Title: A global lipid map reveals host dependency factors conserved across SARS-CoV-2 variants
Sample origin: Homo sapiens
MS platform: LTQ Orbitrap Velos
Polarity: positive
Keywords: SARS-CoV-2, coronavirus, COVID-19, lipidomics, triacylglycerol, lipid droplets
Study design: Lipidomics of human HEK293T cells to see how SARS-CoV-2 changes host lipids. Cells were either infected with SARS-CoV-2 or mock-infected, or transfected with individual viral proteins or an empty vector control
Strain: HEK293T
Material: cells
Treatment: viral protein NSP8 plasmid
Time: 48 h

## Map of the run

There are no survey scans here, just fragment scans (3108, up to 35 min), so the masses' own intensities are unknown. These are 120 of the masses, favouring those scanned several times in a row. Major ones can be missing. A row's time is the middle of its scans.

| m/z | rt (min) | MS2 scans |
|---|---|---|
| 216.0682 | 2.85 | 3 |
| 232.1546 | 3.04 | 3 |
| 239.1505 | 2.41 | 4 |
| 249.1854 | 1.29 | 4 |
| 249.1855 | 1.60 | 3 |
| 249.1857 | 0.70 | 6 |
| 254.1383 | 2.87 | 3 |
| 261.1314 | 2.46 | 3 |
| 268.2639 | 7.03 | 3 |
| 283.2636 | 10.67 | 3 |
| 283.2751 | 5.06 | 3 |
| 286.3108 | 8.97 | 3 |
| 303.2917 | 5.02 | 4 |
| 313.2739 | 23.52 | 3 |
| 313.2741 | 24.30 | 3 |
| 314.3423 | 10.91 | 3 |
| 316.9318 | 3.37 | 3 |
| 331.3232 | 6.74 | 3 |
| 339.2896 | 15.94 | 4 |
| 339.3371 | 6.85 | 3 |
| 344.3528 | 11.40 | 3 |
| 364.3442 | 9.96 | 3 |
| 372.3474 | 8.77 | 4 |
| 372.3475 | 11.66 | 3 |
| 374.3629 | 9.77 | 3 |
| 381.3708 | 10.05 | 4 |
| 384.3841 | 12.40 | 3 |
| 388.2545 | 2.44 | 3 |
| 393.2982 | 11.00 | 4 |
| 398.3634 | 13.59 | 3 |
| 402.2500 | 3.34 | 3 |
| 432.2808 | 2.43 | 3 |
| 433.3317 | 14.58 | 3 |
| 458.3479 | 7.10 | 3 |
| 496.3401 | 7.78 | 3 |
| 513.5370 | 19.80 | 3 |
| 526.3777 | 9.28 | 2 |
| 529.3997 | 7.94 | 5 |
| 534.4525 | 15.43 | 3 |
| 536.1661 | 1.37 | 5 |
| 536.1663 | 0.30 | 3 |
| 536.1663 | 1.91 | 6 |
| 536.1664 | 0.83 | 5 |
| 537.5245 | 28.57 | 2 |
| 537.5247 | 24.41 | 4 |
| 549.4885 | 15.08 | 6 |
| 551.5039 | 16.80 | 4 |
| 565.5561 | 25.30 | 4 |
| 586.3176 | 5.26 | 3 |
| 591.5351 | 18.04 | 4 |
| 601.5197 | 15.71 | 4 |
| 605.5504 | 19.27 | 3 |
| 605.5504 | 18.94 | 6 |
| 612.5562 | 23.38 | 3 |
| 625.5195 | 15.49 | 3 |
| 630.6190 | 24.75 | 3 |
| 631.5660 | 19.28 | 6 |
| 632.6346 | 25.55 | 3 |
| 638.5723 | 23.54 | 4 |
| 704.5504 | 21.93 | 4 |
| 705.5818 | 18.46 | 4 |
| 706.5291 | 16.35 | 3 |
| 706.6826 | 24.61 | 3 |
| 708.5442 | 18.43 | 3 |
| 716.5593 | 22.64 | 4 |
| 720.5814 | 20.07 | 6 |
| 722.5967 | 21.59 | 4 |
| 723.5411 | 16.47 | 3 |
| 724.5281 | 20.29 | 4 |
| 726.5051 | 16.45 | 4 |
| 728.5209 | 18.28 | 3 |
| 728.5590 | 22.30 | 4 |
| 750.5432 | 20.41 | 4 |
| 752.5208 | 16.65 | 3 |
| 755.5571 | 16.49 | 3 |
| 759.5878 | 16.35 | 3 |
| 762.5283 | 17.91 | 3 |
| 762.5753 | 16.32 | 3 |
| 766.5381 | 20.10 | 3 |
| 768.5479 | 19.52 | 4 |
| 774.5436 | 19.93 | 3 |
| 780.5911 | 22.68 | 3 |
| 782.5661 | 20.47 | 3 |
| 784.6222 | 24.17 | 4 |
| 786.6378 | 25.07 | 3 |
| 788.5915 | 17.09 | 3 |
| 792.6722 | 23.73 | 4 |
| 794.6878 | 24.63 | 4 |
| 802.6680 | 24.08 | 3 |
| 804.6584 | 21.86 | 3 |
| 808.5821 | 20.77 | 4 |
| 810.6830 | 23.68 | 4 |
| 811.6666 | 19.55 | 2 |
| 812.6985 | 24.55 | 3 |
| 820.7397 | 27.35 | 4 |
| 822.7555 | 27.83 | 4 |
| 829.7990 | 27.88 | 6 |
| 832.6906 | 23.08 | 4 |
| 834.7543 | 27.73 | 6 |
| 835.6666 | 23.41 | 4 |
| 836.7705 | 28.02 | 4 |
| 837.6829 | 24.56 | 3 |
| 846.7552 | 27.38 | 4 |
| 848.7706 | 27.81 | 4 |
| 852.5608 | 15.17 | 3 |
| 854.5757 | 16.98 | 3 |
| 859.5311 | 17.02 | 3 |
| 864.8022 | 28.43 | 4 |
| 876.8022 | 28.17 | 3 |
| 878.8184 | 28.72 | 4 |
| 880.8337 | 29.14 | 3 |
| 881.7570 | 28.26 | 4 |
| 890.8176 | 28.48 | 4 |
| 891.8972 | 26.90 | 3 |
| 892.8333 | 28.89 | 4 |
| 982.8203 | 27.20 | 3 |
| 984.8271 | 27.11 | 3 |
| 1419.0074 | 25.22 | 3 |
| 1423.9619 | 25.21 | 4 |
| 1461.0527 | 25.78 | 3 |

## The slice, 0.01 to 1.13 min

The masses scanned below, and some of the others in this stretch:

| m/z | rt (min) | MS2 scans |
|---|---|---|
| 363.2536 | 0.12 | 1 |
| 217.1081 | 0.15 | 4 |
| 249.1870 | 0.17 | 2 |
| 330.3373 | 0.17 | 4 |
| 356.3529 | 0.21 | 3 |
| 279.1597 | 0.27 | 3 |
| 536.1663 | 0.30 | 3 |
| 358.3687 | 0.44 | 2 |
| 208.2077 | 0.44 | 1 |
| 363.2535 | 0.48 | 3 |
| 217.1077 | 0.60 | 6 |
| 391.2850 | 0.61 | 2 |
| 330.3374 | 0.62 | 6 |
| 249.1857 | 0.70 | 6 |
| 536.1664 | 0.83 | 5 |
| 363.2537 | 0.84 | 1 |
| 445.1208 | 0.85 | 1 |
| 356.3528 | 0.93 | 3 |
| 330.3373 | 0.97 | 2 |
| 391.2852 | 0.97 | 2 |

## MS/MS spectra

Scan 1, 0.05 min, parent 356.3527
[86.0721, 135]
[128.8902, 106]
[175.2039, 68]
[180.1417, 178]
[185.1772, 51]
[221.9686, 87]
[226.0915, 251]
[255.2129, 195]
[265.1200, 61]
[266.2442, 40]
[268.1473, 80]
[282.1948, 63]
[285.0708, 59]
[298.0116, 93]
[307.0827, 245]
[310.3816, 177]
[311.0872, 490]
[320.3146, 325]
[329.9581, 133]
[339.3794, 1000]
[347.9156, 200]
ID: The ion is C22H46NO2+. Much of the strong signal is not assigned to this ion.

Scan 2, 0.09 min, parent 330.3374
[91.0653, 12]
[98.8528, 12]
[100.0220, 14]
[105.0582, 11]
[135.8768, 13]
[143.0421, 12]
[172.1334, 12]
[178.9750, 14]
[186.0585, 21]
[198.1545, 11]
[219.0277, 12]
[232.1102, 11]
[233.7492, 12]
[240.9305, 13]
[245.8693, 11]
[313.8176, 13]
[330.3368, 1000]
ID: Ion formula probably C20H44NO2+. This scan alone may not settle the call.

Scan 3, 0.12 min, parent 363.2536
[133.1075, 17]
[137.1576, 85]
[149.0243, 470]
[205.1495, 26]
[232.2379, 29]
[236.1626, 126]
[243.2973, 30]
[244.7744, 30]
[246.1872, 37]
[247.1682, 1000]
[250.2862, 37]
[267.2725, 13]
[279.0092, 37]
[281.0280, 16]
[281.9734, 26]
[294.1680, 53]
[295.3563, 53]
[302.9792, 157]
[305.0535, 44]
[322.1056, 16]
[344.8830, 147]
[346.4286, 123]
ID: Ion formula probably C22H35O4+. This scan alone may not settle the call.

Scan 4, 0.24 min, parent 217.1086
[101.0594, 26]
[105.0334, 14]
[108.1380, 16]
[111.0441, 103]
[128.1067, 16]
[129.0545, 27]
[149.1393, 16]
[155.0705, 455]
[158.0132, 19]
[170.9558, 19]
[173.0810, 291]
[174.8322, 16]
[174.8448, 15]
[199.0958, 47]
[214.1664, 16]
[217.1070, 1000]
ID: By mass alone: 173.0810 C8H13O4+, 155.0705 C8H11O3+, 129.0545 C6H9O3+, 111.0441 C6H7O2+.

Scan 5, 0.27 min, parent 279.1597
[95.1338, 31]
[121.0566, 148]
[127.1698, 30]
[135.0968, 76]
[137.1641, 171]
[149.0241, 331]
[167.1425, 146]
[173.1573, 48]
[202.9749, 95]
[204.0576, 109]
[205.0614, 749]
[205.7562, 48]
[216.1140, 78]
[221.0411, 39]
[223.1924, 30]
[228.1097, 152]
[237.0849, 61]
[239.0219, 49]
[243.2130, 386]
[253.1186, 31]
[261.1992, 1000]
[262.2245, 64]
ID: Ion formula probably C16H23O4+. This scan alone may not settle the call. Much of the strong signal is not assigned to this ion.

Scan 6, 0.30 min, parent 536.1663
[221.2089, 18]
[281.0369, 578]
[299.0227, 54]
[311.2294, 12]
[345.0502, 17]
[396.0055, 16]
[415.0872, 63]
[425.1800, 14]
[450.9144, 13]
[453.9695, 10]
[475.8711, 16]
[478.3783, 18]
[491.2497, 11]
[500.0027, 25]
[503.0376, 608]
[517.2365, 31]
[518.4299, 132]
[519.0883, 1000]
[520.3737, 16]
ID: Likely siloxane background ion. This scan alone may not settle the call. Estimated probability 0.93.

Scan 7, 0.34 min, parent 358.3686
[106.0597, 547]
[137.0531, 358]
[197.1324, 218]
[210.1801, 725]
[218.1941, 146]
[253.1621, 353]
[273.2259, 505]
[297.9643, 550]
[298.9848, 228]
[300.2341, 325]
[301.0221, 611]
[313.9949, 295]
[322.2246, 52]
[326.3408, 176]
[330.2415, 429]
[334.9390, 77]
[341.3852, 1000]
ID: Ion formula probably C22H48NO2+. This scan alone may not settle the call. Much of the strong signal is not assigned to this ion.

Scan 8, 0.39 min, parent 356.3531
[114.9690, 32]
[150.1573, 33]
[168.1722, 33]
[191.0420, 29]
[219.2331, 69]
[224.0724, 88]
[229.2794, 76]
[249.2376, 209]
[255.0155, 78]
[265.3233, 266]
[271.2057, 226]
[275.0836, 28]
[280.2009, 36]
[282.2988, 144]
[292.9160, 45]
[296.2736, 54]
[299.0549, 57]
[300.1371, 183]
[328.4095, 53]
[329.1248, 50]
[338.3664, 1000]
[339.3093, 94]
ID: Ion formula probably C22H46NO2+. Much of the strong signal is not assigned to this ion.

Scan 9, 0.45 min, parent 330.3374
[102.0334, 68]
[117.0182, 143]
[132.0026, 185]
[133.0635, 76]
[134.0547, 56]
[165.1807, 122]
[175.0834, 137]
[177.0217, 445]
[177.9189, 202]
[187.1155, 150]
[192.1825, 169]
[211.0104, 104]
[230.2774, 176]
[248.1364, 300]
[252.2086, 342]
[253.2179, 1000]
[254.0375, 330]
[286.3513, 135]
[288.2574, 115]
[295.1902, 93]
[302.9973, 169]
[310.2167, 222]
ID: Ion formula probably C20H44NO2+. Much of the strong signal is not assigned to this ion.

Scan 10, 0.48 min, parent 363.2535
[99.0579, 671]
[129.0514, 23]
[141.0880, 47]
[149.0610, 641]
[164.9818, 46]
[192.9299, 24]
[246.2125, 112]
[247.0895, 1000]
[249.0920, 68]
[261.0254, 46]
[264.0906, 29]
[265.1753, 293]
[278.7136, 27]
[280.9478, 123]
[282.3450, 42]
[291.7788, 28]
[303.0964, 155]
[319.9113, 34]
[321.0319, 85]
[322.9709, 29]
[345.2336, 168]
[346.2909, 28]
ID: Ion formula probably C22H35O4+. This scan alone may not settle the call. Much of the strong signal is not assigned to this ion.

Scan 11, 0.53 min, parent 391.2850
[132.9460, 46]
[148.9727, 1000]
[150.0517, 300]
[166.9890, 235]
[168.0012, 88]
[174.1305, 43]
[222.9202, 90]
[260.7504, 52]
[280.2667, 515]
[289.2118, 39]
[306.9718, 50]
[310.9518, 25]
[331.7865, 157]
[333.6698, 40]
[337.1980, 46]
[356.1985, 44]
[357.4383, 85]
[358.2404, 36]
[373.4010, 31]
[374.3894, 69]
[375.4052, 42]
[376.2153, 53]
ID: Ion formula probably C24H39O4+. This scan alone may not settle the call. Much of the strong signal is not assigned to this ion.

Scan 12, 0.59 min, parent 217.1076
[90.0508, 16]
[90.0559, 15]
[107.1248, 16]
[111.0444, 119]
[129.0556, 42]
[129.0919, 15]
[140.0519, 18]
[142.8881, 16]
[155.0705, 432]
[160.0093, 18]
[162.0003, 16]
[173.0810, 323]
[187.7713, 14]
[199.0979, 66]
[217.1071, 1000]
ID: Neutral losses: H2O to 199.0979. Tentative formulas, best first: C10H17O5+ 0.80. If right, neutral C10H16O5, [M+H]+. If C10H17O5+: fragments: 173.0810 C8H13O4+, 155.0705 C8H11O3+, 129.0556 C6H9O3+, 111.0444 C6H7O2+.

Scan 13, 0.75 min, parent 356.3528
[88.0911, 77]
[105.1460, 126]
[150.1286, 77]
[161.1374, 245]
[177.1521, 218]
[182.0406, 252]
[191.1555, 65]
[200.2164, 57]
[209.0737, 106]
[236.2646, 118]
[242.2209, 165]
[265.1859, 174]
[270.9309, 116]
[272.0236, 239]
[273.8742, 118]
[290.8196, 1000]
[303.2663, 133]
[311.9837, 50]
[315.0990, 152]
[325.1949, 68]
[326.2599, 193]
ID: Ion formula probably C22H46NO2+. Much of the strong signal is not assigned to this ion.

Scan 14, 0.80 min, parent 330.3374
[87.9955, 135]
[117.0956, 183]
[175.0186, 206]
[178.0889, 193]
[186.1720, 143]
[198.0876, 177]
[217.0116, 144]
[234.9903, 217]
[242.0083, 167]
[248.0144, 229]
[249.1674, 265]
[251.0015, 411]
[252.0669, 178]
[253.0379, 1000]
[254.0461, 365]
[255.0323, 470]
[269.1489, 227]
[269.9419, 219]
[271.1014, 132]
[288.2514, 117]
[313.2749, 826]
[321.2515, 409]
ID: Ion formula probably C20H44NO2+. Much of the strong signal is not assigned to this ion.

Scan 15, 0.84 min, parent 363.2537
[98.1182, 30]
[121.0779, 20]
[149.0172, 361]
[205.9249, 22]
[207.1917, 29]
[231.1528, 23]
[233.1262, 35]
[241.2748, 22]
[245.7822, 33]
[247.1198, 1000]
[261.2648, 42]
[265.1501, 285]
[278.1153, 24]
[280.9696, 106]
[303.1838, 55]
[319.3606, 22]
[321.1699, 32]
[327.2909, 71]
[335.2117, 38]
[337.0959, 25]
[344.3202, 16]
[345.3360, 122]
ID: Ion formula probably C22H35O4+. This scan alone may not settle the call. Much of the strong signal is not assigned to this ion.

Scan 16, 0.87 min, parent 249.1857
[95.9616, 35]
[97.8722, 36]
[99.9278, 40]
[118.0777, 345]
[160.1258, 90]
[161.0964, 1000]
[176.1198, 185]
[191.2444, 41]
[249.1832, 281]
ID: Tentative formulas, best first: C16H25O2+ 0.32.

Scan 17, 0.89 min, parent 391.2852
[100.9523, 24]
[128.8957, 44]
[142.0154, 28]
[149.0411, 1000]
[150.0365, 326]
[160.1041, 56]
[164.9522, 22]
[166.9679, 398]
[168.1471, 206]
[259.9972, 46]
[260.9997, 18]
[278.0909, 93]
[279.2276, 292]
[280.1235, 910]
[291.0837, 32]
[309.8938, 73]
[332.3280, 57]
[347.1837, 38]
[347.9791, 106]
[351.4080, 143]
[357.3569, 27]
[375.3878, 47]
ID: Ion formula probably C24H39O4+. This scan alone may not settle the call. Much of the strong signal is not assigned to this ion.

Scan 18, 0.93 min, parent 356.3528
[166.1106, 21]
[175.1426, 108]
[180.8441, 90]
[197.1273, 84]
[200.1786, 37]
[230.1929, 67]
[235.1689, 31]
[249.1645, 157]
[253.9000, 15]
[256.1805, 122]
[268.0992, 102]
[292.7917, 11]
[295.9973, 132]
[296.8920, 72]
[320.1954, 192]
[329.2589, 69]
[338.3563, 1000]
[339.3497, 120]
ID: Ion formula probably C22H46NO2+. Much of the strong signal is not assigned to this ion.

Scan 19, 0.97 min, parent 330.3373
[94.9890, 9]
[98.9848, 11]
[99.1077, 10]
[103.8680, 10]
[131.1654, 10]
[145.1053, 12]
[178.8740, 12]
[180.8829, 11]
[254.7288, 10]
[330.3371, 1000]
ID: Ion formula probably C20H44NO2+.

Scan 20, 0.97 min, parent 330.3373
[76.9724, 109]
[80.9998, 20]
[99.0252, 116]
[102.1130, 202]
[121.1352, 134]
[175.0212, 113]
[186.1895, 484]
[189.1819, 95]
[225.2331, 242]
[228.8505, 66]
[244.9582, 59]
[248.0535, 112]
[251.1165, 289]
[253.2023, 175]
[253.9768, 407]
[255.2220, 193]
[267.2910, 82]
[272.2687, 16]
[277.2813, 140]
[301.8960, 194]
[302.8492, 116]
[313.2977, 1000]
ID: Ion formula probably C20H44NO2+. Much of the strong signal is not assigned to this ion.

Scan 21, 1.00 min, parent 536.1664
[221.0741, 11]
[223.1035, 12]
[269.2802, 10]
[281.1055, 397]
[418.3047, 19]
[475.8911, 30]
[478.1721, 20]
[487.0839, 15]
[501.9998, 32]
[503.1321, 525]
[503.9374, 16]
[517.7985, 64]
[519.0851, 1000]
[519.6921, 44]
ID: Likely siloxane background ion. This scan alone may not settle the call. Estimated probability 0.93.

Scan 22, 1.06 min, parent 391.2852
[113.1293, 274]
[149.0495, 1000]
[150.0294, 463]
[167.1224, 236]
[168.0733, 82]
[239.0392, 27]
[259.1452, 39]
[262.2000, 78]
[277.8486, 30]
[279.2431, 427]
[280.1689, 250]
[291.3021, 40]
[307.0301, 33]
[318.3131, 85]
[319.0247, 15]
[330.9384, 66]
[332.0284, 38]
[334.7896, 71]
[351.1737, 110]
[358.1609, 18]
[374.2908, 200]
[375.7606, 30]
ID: Ion formula probably C24H39O4+. This scan alone may not settle the call. Much of the strong signal is not assigned to this ion.

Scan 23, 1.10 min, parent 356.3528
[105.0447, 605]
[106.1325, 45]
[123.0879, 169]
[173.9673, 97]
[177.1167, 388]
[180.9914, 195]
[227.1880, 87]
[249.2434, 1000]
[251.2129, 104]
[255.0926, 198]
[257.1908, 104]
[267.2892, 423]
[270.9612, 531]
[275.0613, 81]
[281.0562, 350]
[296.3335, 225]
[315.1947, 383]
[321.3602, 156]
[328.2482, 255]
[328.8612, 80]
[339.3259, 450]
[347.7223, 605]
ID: The ion is C22H46NO2+. Much of the strong signal is not assigned to this ion.

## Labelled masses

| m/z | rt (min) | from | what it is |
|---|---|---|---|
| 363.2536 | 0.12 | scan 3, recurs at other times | tentatively C22H35O4+ (perhaps background, or a peak's tail) |
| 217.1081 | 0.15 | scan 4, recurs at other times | unknown (perhaps background, or a peak's tail) |
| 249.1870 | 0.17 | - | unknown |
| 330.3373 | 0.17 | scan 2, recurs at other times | tentatively C20H44NO2+ (perhaps background, or a peak's tail) |
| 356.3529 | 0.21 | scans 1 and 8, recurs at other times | probably C22H46NO2+ (the spectrum may be mixed) (perhaps background, or a peak's tail) |
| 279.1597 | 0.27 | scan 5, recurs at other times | tentatively C16H23O4+ (the spectrum may be mixed) (perhaps background, or a peak's tail) |
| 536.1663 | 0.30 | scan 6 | probably a siloxane background ion |
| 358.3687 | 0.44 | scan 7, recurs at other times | tentatively C22H48NO2+ (the spectrum may be mixed) (perhaps background, or a peak's tail) |
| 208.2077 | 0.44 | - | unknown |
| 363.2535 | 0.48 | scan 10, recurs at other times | tentatively C22H35O4+ (the spectrum may be mixed) (perhaps background, or a peak's tail) |
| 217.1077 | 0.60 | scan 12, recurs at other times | unknown (perhaps background, or a peak's tail) |
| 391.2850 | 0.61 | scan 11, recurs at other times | tentatively C24H39O4+ (the spectrum may be mixed) (perhaps background, or a peak's tail) |
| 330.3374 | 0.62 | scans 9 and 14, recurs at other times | tentatively C20H44NO2+ (the spectrum may be mixed) (perhaps background, or a peak's tail) |
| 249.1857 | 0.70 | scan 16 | unknown |
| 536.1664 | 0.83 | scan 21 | probably a siloxane background ion |
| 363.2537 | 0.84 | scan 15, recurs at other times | tentatively C22H35O4+ (the spectrum may be mixed) (perhaps background, or a peak's tail) |
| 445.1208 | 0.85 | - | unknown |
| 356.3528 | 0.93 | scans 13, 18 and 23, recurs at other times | tentatively C22H46NO2+ (the spectrum may be mixed) (perhaps background, or a peak's tail) |
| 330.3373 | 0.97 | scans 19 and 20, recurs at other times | tentatively C20H44NO2+ (perhaps background, or a peak's tail) |
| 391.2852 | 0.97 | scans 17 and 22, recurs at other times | tentatively C24H39O4+ (the spectrum may be mixed) (perhaps background, or a peak's tail) |